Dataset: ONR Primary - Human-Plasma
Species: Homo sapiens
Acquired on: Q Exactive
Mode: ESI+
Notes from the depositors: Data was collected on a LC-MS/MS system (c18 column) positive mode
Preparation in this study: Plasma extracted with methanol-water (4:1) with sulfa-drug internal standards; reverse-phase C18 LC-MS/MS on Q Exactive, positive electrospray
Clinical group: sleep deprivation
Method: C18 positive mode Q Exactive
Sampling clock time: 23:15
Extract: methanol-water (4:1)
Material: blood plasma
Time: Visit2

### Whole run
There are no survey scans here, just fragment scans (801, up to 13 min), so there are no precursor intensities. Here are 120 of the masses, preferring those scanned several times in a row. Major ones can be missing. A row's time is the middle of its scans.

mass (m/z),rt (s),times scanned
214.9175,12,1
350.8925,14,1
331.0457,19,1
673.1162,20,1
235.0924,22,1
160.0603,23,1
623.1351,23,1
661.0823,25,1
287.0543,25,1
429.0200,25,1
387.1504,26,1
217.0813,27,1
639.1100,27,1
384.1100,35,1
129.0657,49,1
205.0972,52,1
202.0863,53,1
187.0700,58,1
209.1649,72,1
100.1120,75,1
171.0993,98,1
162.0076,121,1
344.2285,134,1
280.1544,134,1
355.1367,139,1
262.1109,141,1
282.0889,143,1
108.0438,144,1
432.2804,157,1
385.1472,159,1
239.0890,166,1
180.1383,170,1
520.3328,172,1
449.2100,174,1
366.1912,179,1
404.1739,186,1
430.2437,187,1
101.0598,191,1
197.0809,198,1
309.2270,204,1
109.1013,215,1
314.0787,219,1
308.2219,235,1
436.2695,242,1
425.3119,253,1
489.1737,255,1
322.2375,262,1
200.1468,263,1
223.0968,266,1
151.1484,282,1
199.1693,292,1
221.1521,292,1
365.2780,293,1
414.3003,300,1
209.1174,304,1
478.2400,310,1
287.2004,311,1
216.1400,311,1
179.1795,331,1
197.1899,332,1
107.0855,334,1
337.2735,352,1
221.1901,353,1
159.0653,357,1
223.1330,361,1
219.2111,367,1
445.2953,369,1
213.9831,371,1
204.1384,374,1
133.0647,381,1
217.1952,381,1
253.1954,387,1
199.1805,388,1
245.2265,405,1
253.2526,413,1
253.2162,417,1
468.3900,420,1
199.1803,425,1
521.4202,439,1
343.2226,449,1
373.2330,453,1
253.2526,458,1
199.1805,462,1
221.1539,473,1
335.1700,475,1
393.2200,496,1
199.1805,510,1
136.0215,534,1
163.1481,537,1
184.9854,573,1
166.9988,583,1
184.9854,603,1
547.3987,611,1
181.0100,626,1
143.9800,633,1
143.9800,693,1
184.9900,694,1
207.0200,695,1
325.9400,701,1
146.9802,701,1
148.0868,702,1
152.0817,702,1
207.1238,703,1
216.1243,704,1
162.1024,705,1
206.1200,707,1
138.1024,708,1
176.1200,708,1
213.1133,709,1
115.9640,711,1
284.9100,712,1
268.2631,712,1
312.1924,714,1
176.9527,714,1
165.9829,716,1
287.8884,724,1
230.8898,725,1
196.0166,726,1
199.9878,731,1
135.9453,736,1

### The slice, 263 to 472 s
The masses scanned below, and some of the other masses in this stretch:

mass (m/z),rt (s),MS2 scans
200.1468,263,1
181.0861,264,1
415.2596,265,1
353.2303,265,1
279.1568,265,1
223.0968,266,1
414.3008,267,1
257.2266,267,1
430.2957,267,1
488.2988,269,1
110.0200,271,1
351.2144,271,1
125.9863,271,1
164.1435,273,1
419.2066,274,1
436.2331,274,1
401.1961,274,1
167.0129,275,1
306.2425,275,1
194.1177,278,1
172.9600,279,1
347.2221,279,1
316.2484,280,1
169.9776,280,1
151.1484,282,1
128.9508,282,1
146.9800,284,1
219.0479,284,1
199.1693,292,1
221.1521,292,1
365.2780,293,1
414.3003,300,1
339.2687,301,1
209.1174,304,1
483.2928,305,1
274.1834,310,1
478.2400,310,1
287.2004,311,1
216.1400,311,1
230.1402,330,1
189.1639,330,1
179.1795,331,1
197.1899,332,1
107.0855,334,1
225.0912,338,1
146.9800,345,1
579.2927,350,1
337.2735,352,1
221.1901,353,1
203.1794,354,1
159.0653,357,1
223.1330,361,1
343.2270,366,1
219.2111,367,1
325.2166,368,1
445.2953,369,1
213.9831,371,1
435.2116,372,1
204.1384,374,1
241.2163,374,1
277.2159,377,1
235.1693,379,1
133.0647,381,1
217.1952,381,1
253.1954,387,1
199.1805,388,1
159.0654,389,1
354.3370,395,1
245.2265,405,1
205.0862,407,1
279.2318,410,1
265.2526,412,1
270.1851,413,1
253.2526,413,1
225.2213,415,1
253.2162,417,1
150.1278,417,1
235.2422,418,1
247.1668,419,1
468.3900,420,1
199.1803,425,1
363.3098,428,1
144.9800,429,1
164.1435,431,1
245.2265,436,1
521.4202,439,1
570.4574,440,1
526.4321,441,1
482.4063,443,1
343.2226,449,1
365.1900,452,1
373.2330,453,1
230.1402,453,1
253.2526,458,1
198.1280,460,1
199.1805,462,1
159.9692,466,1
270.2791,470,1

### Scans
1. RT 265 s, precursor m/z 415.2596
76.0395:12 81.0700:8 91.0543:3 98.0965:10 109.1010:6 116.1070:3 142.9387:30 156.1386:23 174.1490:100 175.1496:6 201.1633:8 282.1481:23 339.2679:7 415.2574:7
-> Tentative composition C24H35N2O4+. This scan alone may not settle the call.
Peak formulas, by exact mass:
- 415.2574 precursor
- 282.1481 C18H20NO2+
- 201.1633 C15H21+
- 174.1490 C9H20NO2+
- 156.1386 C9H18NO+
- 109.1010 C8H13+
- 98.0965 C6H12N+
- 81.0700 C6H9+
- 76.0395 C2H6NO2+

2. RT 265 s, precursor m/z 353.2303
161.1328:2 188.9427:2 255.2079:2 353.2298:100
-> Tentative composition C18H34NaO5+.
Peak formulas, by exact mass:
- 353.2298 precursor
- 161.1328 C12H17+

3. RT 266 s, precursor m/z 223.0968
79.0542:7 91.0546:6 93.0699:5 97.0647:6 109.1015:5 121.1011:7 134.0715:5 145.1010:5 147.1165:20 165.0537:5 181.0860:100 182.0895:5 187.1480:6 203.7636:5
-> Likely formula C12H14O4 ([M+H]+, ion C12H15O4+).
Peak formulas, by exact mass:
- 181.0860 C10H13O3+ (C2H2O lost)
- 165.0537 C9H9O3+ (C3H6O lost)
- 145.1010 C11H13+ (CH2O4 lost)
- 121.1011 C9H13+
- 109.1015 C8H13+
- 97.0647 C6H9O+
- 93.0699 C7H9+
- 91.0546 C7H7+
- 79.0542 C6H7+

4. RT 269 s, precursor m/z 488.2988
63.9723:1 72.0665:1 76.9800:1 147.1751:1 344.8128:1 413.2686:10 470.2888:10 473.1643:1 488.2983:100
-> Tentatively glycocholic acid, CC(CCC(=O)NCC(=O)O)C1CCC2C3C(O)CC4CC(O)CCC4(C)C3CC(O)C12C or a related isomer (C26H43NO6, [M+Na]+). Class: Steroids and steroid derivatives.
Peak formulas, by exact mass:
- 488.2983 precursor
- 470.2888 C26H41NNaO5+ (H2O lost)
- 413.2686 C26H37O4+
Possible structures for C26H43NO6 [M+Na]+ (probability):
- glycocholic acid, CC(CCC(=O)NCC(=O)O)C1CCC2C3C(O)CC4CC(O)CCC4(C)C3CC(O)C12C (0.30)
- CC(CCC(=O)NCC(=O)O)C1CCC2C3(O)CCC4CC(O)CCC4(C)C3CC(O)C12C (0.09)
- CC(CCC(=O)NCC(=O)O)C1CCC2C3CC(O)C4CC(O)CCC4(C)C3CC(O)C12C (0.08)
- not listed (0.53)

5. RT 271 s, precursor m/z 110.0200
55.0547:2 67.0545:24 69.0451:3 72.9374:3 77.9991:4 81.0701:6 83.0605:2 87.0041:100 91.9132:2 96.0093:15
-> Reads as inorganic or metal-containing ion. This scan alone may not settle the call.

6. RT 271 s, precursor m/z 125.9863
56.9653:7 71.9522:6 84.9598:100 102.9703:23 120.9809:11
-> Reads as calcium adduct ion (CaC3H4NO2+).

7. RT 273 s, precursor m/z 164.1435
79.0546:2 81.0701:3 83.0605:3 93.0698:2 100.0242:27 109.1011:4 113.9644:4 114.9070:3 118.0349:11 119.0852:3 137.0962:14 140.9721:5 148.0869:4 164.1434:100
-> Tentative composition C11H18N+. Another ion of the same compound would help confirm this.

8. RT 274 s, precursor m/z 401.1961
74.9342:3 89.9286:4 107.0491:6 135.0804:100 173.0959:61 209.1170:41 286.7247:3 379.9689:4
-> Likely formula C23H28O6 ([M+H]+, ion C23H29O6+). Class: Benzene and substituted derivatives.
Peak formulas, by exact mass:
- 209.1170 C12H17O3+
- 173.0959 C12H13O+
- 135.0804 C9H11O+
- 107.0491 C7H7O+

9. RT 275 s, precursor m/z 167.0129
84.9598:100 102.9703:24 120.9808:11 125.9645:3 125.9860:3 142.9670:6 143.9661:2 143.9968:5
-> Reads as inorganic or metal-containing ion.

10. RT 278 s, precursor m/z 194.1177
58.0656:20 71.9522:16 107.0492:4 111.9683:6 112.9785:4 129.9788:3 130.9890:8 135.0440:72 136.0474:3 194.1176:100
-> Likely formula C11H16NO2 ([M]+, ion C11H16NO2+).
Peak formulas, by exact mass:
- 194.1176 precursor
- 135.0440 C8H7O2+ (C3H9N lost)
- 107.0492 C7H7O+ (C4H9NO lost)
- 58.0656 C3H8N+
Possible structures for C11H16NO2 [M]+ (probability):
- (4-carboxyphenyl)methyl-trimethylazanium, C[N+](C)(C)Cc1ccc(C(=O)O)cc1 (0.48)
- (3-carboxyphenyl)methyl-trimethylazanium, C[N+](C)(C)Cc1cccc(C(=O)O)c1 (0.03)
- not listed (0.49)

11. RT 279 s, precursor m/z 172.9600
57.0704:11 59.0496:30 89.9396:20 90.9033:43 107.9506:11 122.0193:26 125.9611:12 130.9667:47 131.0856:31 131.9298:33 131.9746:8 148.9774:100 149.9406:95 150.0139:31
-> Reads as inorganic or metal-containing ion.

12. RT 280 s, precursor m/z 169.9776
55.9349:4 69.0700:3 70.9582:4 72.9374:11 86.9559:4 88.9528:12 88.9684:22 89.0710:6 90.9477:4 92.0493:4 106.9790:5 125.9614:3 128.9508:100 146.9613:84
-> Reads as inorganic or metal-containing ion.

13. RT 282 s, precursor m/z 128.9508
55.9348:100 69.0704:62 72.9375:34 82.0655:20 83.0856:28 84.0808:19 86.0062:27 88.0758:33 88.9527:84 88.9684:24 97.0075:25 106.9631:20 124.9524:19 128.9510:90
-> Reads as inorganic or metal-containing ion. This scan alone may not settle the call.

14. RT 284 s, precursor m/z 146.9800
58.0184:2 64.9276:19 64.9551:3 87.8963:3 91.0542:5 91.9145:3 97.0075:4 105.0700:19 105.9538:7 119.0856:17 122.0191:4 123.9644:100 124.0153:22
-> Reads as inorganic or metal-containing ion. This scan alone may not settle the call.

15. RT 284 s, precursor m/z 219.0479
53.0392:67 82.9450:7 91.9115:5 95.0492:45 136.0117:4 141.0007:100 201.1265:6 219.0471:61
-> [M+H]+ of C12H10O2S, probably Diphenylsulfone, O=S(=O)(c1ccccc1)c1ccccc1. Class: Benzene and substituted derivatives.
Peak formulas, by exact mass:
- 219.0471 precursor
- 141.0007 C6H5O2S+ (C6H6 lost)
- 95.0492 C6H7O+
- 53.0392 C4H5+
Possible structures for C12H10O2S [M+H]+ (probability):
- Diphenylsulfone, O=S(=O)(c1ccccc1)c1ccccc1 (0.87)
- not listed (0.13)

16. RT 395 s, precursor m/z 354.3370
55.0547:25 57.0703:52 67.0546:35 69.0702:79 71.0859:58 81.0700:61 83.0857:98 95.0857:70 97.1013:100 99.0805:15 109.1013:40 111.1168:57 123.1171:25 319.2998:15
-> Ion formula C22H44NO2+; adduct and structure open.
Peak formulas, by exact mass:
- 319.2998 C22H39O+ (H2O + NH3 lost)
- 123.1171 C9H15+
- 111.1168 C8H15+
- 109.1013 C8H13+
- 99.0805 C6H11O+
- 97.1013 C7H13+
- 95.0857 C7H11+
- 83.0857 C6H11+
- 81.0700 C6H9+
- 71.0859 C5H11+
- 69.0702 C5H9+
- 67.0546 C5H7+
- 57.0703 C4H9+
- 55.0547 C4H7+

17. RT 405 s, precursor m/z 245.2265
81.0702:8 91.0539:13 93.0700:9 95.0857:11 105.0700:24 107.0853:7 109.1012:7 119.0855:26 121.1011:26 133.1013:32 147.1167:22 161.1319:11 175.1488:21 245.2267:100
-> Ion formula C18H29+; adduct and structure open.
Peak formulas, by exact mass:
- 245.2267 precursor
- 175.1488 C13H19+ (C5H10 lost)
- 161.1319 C12H17+ (C6H12 lost)
- 147.1167 C11H15+ (C7H14 lost)
- 133.1013 C10H13+
- 121.1011 C9H13+
- 119.0855 C9H11+
- 109.1012 C8H13+
- 107.0853 C8H11+
- 105.0700 C8H9+
- 95.0857 C7H11+
- 93.0700 C7H9+
- 91.0539 C7H7+
- 81.0702 C6H9+

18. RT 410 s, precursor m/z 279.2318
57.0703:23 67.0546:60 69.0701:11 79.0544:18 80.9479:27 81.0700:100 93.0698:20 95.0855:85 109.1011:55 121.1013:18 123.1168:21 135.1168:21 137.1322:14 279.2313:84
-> Ion formula C18H31O2+; adduct and structure open. Class: Fatty Acyls.
Peak formulas, by exact mass:
- 279.2313 precursor
- 137.1322 C10H17+
- 135.1168 C10H15+
- 123.1168 C9H15+
- 121.1013 C9H13+
- 109.1011 C8H13+
- 95.0855 C7H11+
- 93.0698 C7H9+
- 81.0700 C6H9+
- 79.0544 C6H7+
- 69.0701 C5H9+
- 67.0546 C5H7+
- 57.0703 C4H9+

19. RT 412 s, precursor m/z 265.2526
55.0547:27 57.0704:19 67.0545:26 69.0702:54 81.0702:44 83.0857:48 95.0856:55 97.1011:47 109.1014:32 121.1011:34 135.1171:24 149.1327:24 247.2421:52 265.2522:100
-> Lipid FA 18:1 (C18H34O2, [M+H-H2O]+), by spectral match. The chain is known only by its carbons and double bonds. Compound class: fatty acid.
Peak formulas, by exact mass:
- 265.2522 precursor
- 247.2421 C18H31+ (H2O lost)
- 149.1327 C11H17+
- 135.1171 C10H15+
- 121.1011 C9H13+
- 109.1014 C8H13+
- 97.1011 C7H13+
- 95.0856 C7H11+
- 83.0857 C6H11+
- 81.0702 C6H9+
- 69.0702 C5H9+
- 67.0545 C5H7+
- 57.0704 C4H9+
- 55.0547 C4H7+

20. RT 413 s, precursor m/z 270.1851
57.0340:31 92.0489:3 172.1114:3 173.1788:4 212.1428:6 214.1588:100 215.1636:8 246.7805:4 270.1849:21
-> Likely formula C18H23NO ([M+H]+, ion C18H24NO+).
Peak formulas, by exact mass:
- 270.1849 precursor
- 214.1588 C15H20N+ (C3H4O lost)
- 212.1428 C15H18N+ (C3H6O lost)
- 57.0340 C3H5O+

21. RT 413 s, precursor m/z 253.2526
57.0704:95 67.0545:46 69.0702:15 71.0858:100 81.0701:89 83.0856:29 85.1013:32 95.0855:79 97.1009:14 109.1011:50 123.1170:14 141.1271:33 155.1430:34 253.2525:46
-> Ion formula C17H33O+; adduct and structure open. Class: Fatty Acyls.
Peak formulas, by exact mass:
- 253.2525 precursor
- 155.1430 C10H19O+ (C7H14 lost)
- 141.1271 C9H17O+
- 123.1170 C9H15+
- 109.1011 C8H13+
- 97.1009 C7H13+
- 95.0855 C7H11+
- 85.1013 C6H13+
- 83.0856 C6H11+
- 81.0701 C6H9+
- 71.0858 C5H11+
- 69.0702 C5H9+
- 67.0545 C5H7+
- 57.0704 C4H9+

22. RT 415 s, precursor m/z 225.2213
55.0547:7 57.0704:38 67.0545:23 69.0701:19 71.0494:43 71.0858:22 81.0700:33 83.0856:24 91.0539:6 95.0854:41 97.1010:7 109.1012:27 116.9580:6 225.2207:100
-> Ion formula C15H29O+; adduct and structure open.
Peak formulas, by exact mass:
- 225.2207 precursor
- 109.1012 C8H13+
- 97.1010 C7H13+
- 95.0854 C7H11+
- 83.0856 C6H11+
- 81.0700 C6H9+
- 71.0858 C5H11+
- 71.0494 C4H7O+
- 69.0701 C5H9+
- 67.0545 C5H7+
- 57.0704 C4H9+
- 55.0547 C4H7+

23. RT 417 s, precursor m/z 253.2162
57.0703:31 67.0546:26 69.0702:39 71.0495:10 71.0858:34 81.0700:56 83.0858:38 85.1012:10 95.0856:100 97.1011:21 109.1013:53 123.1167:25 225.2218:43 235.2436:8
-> Ion formula C16H29O2+; adduct and structure open. Class: Fatty Acyls.
Peak formulas, by exact mass:
- 225.2218 C15H29O+ (CO lost)
- 123.1167 C9H15+
- 109.1013 C8H13+
- 97.1011 C7H13+
- 95.0856 C7H11+
- 85.1012 C6H13+
- 83.0858 C6H11+
- 81.0700 C6H9+
- 71.0858 C5H11+
- 71.0495 C4H7O+
- 69.0702 C5H9+
- 67.0546 C5H7+
- 57.0703 C4H9+

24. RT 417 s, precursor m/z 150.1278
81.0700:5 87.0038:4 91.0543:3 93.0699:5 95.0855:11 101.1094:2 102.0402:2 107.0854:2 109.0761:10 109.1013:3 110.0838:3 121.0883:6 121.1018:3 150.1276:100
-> Ion formula C10H16N+; adduct and structure open.
Peak formulas, by exact mass:
- 150.1276 precursor
- 121.1018 C9H13+ (CH3N lost)
- 121.0883 C8H11N+•
- 109.1013 C8H13+ (C2H3N lost)
- 107.0854 C8H11+ (C2H5N lost)
- 95.0855 C7H11+ (C3H5N lost)
- 93.0699 C7H9+ (C3H7N lost)
- 91.0543 C7H7+ (C3H9N lost)
- 81.0700 C6H9+ (C4H7N lost)

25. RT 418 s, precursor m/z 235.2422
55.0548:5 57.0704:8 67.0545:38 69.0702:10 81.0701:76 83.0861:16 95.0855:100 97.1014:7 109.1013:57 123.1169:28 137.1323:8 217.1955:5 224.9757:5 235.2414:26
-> Ion formula C17H31+; adduct and structure open.
Peak formulas, by exact mass:
- 235.2414 precursor
- 137.1323 C10H17+ (C7H14 lost)
- 123.1169 C9H15+
- 109.1013 C8H13+
- 97.1014 C7H13+
- 95.0855 C7H11+
- 83.0861 C6H11+
- 81.0701 C6H9+
- 69.0702 C5H9+
- 67.0545 C5H7+
- 57.0704 C4H9+
- 55.0548 C4H7+
Possible structures (probability):
- heptadeca-8,10-dien-7-ol, CCCCCCC=CC=CC(O)CCCCCC as [M+H-H2O]+ (0.14)
- heptadeca-9,11-dien-8-ol, CCCCCC=CC=CC(O)CCCCCCC as [M+H-H2O]+ (0.14)
- heptadeca-7,9-dien-6-ol, CCCCCCCC=CC=CC(O)CCCCC as [M+H-H2O]+ (0.13)
- 3Z,6Z,9Z-Heptadecatriene, CCC=CCC=CCC=CCCCCCCC as [M+H]+ (0.08)
- not listed (0.51)

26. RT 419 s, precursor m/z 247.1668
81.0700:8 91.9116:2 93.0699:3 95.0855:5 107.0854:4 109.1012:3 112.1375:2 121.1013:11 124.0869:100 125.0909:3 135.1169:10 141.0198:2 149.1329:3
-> Ion formula C12H19N6+; adduct and structure open.
Peak formulas, by exact mass:
- 124.0869 C6H10N3+
- 95.0855 C7H11+
- 81.0700 C6H9+

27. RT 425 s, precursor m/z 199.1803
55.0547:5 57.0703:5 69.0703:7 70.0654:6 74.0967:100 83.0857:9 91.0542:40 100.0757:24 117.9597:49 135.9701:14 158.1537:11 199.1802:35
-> Likely formula C11H22N2O ([M+H]+, ion C11H23N2O+). Class: Organic carbonic acids and derivatives.
Peak formulas, by exact mass:
- 199.1802 precursor
- 158.1537 C9H20NO+ (C2H3N lost)
- 100.0757 C5H10NO+ (C6H13N lost)
- 91.0542 C7H7+
- 83.0857 C6H11+
- 74.0967 C4H12N+
- 70.0654 C4H8N+
- 69.0703 C5H9+
- 57.0703 C4H9+
- 55.0547 C4H7+
Possible structures for C11H22N2O [M+H]+ (probability):
- 3-cyclohexyl-1,1-diethylurea, CCN(CC)C(=O)NC1CCCCC1 (0.38)
- not listed (0.62)

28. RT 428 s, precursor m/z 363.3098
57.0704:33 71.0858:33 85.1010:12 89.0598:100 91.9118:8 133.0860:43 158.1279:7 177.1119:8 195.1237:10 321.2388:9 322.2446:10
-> Tentative: 3,6,9,12-Tetraoxatetracosan-1-ol (C20H42O5, [M+H]+), CCCCCCCCCCCCOCCOCCOCCOCCO, or a close isomer. Chain, branch and double-bond positions are not determined.
Peak formulas, by exact mass:
- 85.1010 C6H13+
- 71.0858 C5H11+
- 57.0704 C4H9+

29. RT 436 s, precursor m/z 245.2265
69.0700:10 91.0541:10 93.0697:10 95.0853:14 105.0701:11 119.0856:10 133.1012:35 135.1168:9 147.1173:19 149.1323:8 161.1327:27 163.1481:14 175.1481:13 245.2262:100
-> Ion formula C18H29+; adduct and structure open.
Peak formulas, by exact mass:
- 245.2262 precursor
- 175.1481 C13H19+ (C5H10 lost)
- 163.1481 C12H19+ (C6H10 lost)
- 161.1327 C12H17+ (C6H12 lost)
- 149.1323 C11H17+ (C7H12 lost)
- 147.1173 C11H15+ (C7H14 lost)
- 135.1168 C10H15+
- 133.1012 C10H13+
- 119.0856 C9H11+
- 105.0701 C8H9+
- 95.0853 C7H11+
- 93.0697 C7H9+
- 91.0541 C7H7+
- 69.0700 C5H9+
Possible structures for C18H30O [M+H-H2O]+ (probability):
- octadeca-7,9,12,15-tetraen-6-ol, CCC=CCC=CCC=CC=CC(O)CCCCC (0.44)
- octadeca-3,6,10,12-tetraen-9-ol, CCC=CCC=CCC(O)C=CC=CCCCCC (0.06)
- octadeca-4,6,9,12-tetraen-3-ol, CCCCCC=CCC=CCC=CC=CC(O)CC (0.04)
- not listed (0.46)

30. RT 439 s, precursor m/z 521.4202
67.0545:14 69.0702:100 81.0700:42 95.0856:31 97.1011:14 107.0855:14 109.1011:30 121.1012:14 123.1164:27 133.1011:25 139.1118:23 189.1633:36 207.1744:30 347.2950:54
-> Likely formula C32H56O5 ([M+H]+, ion C32H57O5+).
Peak formulas, by exact mass:
- 347.2950 C23H39O2+
- 207.1744 C14H23O+
- 189.1633 C14H21+
- 139.1118 C9H15O+
- 133.1011 C10H13+
- 123.1164 C9H15+
- 121.1012 C9H13+
- 109.1011 C8H13+
- 107.0855 C8H11+
- 97.1011 C7H13+
- 95.0856 C7H11+
- 81.0700 C6H9+
- 69.0702 C5H9+
- 67.0545 C5H7+

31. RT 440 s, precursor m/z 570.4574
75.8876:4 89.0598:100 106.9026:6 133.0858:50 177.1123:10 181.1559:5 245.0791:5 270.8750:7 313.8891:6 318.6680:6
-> Likely formula C29H60O9 ([M+NH4]+, ion C29H64NO9+). Class: Organooxygen compounds.
Peak formulas, by exact mass:
- 177.1123 C8H17O4+
- 133.0858 C6H13O3+
- 89.0598 C4H9O2+
Possible structures for C29H60O9 [M+NH4]+ (probability):
- CCCCCCCCCCCC(C)OCCOCCOCCOCCOCCOCCOCCOCCO (0.26)
- CCCCCCCCCCCCCOCCOCCOCCOCCOCCOCCOCCOCCO (0.14)
- CCCCCCCCCCC(CC)OCCOCCOCCOCCOCCOCCOCCOCCO (in silico) (0.04)
- CCCCCCC(CCCCCC)OCCOCCOCCOCCOCCOCCOCCOCCO (in silico) (0.03)
- not listed (0.53)

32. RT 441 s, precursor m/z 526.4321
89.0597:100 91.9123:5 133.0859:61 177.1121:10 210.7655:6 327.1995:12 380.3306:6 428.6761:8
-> Likely formula C27H56O8 ([M+NH4]+, ion C27H60NO8+). Class: Organooxygen compounds.
Possible structures for C27H56O8 [M+NH4]+ (probability):
- CCCCCCCCCCCCCOCCOCCOCCOCCOCCOCCOCCO (0.19)
- CCCCCCCCCCCC(C)OCCOCCOCCOCCOCCOCCOCCO (in silico) (0.10)
- not listed (0.71)

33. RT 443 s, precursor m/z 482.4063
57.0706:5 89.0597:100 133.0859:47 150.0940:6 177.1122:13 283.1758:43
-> Likely formula C25H52O7 ([M+NH4]+, ion C25H56NO7+). Class: Organooxygen compounds.
Peak formulas, by exact mass:
- 283.1758 C12H27O7+
- 57.0706 C4H9+
Possible structures for C25H52O7 [M+NH4]+ (probability):
- CCCCCCCCCCCCCOCCOCCOCCOCCOCCOCCO (0.28)
- CCCCCCCCCCCC(C)OCCOCCOCCOCCOCCOCCO (in silico) (0.06)
- not listed (0.66)

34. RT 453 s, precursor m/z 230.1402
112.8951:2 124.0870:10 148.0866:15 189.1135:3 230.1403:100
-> Ion formula C12H16N5+; adduct and structure open.
Peak formulas, by exact mass:
- 230.1403 precursor
- 189.1135 C10H13N4+ (C2H3N lost)
- 148.0866 C8H10N3+ (C4H6N2 lost)
- 124.0870 C6H10N3+

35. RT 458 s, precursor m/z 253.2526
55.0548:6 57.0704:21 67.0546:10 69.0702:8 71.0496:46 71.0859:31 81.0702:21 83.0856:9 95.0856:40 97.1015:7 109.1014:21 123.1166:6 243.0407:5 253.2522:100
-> Ion formula C17H33O+; adduct and structure open.
Peak formulas, by exact mass:
- 253.2522 precursor
- 123.1166 C9H15+
- 109.1014 C8H13+
- 97.1015 C7H13+
- 95.0856 C7H11+
- 83.0856 C6H11+
- 81.0702 C6H9+
- 71.0859 C5H11+
- 71.0496 C4H7O+
- 69.0702 C5H9+
- 67.0546 C5H7+
- 57.0704 C4H9+
- 55.0548 C4H7+

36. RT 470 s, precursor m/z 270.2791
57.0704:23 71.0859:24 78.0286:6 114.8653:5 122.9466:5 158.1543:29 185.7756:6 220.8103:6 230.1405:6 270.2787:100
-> Likely formula C17H35NO ([M+H]+, ion C17H36NO+).
Peak formulas, by exact mass:
- 270.2787 precursor
- 158.1543 C9H20NO+
- 71.0859 C5H11+
- 57.0704 C4H9+
Possible structures for C17H35NO [M+H]+ (probability):
- N,N-bis(2-ethylhexyl)formamide, CCCCC(CC)CN(C=O)CC(CC)CCCC (0.28)
- N,N-dioctylformamide, CCCCCCCCN(C=O)CCCCCCCC (0.06)
- N-octylnonanamide, CCCCCCCCNC(=O)CCCCCCCC (0.04)
- not listed (0.62)

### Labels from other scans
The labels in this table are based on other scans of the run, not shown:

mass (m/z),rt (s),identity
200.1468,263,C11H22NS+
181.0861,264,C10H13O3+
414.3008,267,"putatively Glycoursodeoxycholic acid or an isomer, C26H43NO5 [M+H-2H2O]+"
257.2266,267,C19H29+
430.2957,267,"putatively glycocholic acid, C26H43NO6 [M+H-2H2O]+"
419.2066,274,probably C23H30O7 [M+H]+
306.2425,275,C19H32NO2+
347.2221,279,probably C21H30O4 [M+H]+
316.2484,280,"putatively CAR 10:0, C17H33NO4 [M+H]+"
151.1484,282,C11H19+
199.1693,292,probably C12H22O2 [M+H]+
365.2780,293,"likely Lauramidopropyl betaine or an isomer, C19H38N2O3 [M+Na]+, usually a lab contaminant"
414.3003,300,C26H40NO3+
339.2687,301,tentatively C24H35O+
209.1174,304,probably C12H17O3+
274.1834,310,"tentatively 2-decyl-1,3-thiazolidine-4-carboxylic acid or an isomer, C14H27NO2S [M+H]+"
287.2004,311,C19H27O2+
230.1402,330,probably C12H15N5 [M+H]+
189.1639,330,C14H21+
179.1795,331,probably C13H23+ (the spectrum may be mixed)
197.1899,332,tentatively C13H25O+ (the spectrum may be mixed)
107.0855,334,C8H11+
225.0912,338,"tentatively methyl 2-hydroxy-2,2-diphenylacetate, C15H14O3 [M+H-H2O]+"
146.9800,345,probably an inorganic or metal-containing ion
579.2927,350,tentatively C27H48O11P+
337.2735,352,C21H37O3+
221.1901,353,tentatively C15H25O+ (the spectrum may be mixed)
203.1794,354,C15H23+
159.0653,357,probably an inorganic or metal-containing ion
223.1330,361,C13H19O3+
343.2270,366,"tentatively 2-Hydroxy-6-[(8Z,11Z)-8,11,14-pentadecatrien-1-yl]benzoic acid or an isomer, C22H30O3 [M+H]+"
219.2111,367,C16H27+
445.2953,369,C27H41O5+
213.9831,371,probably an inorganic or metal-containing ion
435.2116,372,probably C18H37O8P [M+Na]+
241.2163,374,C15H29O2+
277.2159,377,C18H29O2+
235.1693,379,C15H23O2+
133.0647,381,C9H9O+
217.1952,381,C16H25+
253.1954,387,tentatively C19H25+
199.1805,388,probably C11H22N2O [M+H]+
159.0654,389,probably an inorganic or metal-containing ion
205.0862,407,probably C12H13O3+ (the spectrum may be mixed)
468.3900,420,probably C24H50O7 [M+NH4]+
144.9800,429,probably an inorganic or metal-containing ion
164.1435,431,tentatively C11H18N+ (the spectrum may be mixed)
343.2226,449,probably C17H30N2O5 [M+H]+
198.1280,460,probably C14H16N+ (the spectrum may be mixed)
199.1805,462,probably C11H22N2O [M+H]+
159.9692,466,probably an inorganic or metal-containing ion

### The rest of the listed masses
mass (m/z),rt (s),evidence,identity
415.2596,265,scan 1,tentatively C24H35N2O4+
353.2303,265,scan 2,tentatively C18H34NaO5+
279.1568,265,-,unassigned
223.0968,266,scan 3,probably C12H14O4 [M+H]+
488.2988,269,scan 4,"tentatively glycocholic acid or an isomer, C26H43NO6 [M+Na]+"
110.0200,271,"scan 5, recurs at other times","probably an inorganic or metal-containing ion (perhaps background, or a peak's tail)"
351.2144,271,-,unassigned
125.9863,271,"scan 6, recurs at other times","probably a calcium adduct ion (perhaps background, or a peak's tail)"
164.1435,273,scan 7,tentatively C11H18N+
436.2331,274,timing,probably [M+NH4]+ of the molecule that gives 419.2066 (C23H30O7)
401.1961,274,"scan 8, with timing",probably [M+H-H2O]+ of the molecule that gives 419.2066 (C23H30O7)
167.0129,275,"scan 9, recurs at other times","probably an inorganic or metal-containing ion (perhaps background, or a peak's tail)"
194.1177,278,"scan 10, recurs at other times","probably C11H16NO2 [M]+ (perhaps background, or a peak's tail)"
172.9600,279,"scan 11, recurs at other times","probably an inorganic or metal-containing ion (perhaps background, or a peak's tail)"
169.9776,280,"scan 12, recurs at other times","probably an inorganic or metal-containing ion (perhaps background, or a peak's tail)"
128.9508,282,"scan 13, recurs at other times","probably an inorganic or metal-containing ion (perhaps background, or a peak's tail)"
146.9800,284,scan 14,probably an inorganic or metal-containing ion
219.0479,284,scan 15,"likely Diphenylsulfone, C12H10O2S [M+H]+, usually a lab contaminant"
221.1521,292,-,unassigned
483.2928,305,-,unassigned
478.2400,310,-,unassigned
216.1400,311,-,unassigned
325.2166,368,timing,probably [M+H-H2O]+ of the molecule that gives 343.2270 (C22H30O3)
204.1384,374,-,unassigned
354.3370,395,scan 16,C22H44NO2+
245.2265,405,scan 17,C18H29+
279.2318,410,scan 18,C18H31O2+
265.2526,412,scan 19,"putatively FA 18:1, C18H34O2 [M+H-H2O]+"
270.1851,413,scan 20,probably C18H23NO [M+H]+
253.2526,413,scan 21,C17H33O+
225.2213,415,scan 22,C15H29O+
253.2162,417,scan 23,C16H29O2+
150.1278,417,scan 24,C10H16N+
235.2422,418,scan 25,C17H31+
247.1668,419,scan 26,C12H19N6+
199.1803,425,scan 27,probably C11H22N2O [M+H]+
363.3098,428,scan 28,"tentatively 3,6,9,12-Tetraoxatetracosan-1-ol or an isomer, C20H42O5 [M+H]+, usually a lab contaminant"
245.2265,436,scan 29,C18H29+
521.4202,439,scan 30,probably C32H56O5 [M+H]+
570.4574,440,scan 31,probably C29H60O9 [M+NH4]+
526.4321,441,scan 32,probably C27H56O8 [M+NH4]+
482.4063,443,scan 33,probably C25H52O7 [M+NH4]+
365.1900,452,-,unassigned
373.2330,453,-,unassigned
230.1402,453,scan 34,C12H16N5+
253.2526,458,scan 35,C17H33O+
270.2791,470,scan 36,probably C17H35NO [M+H]+

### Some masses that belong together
- At 274 s, 3 masses probably come from one molecule, C23H30O7: 419.2066 [M+H]+, 436.2331 [M+NH4]+ and 401.1961 [M+H-H2O]+.
- At 366 s, 2 masses probably come from one molecule, tentatively 2-Hydroxy-6-[(8Z,11Z)-8,11,14-pentadecatrien-1-yl]benzoic acid or an isomer (C22H30O3): 343.2270 [M+H]+ and 325.2166 [M+H-H2O]+.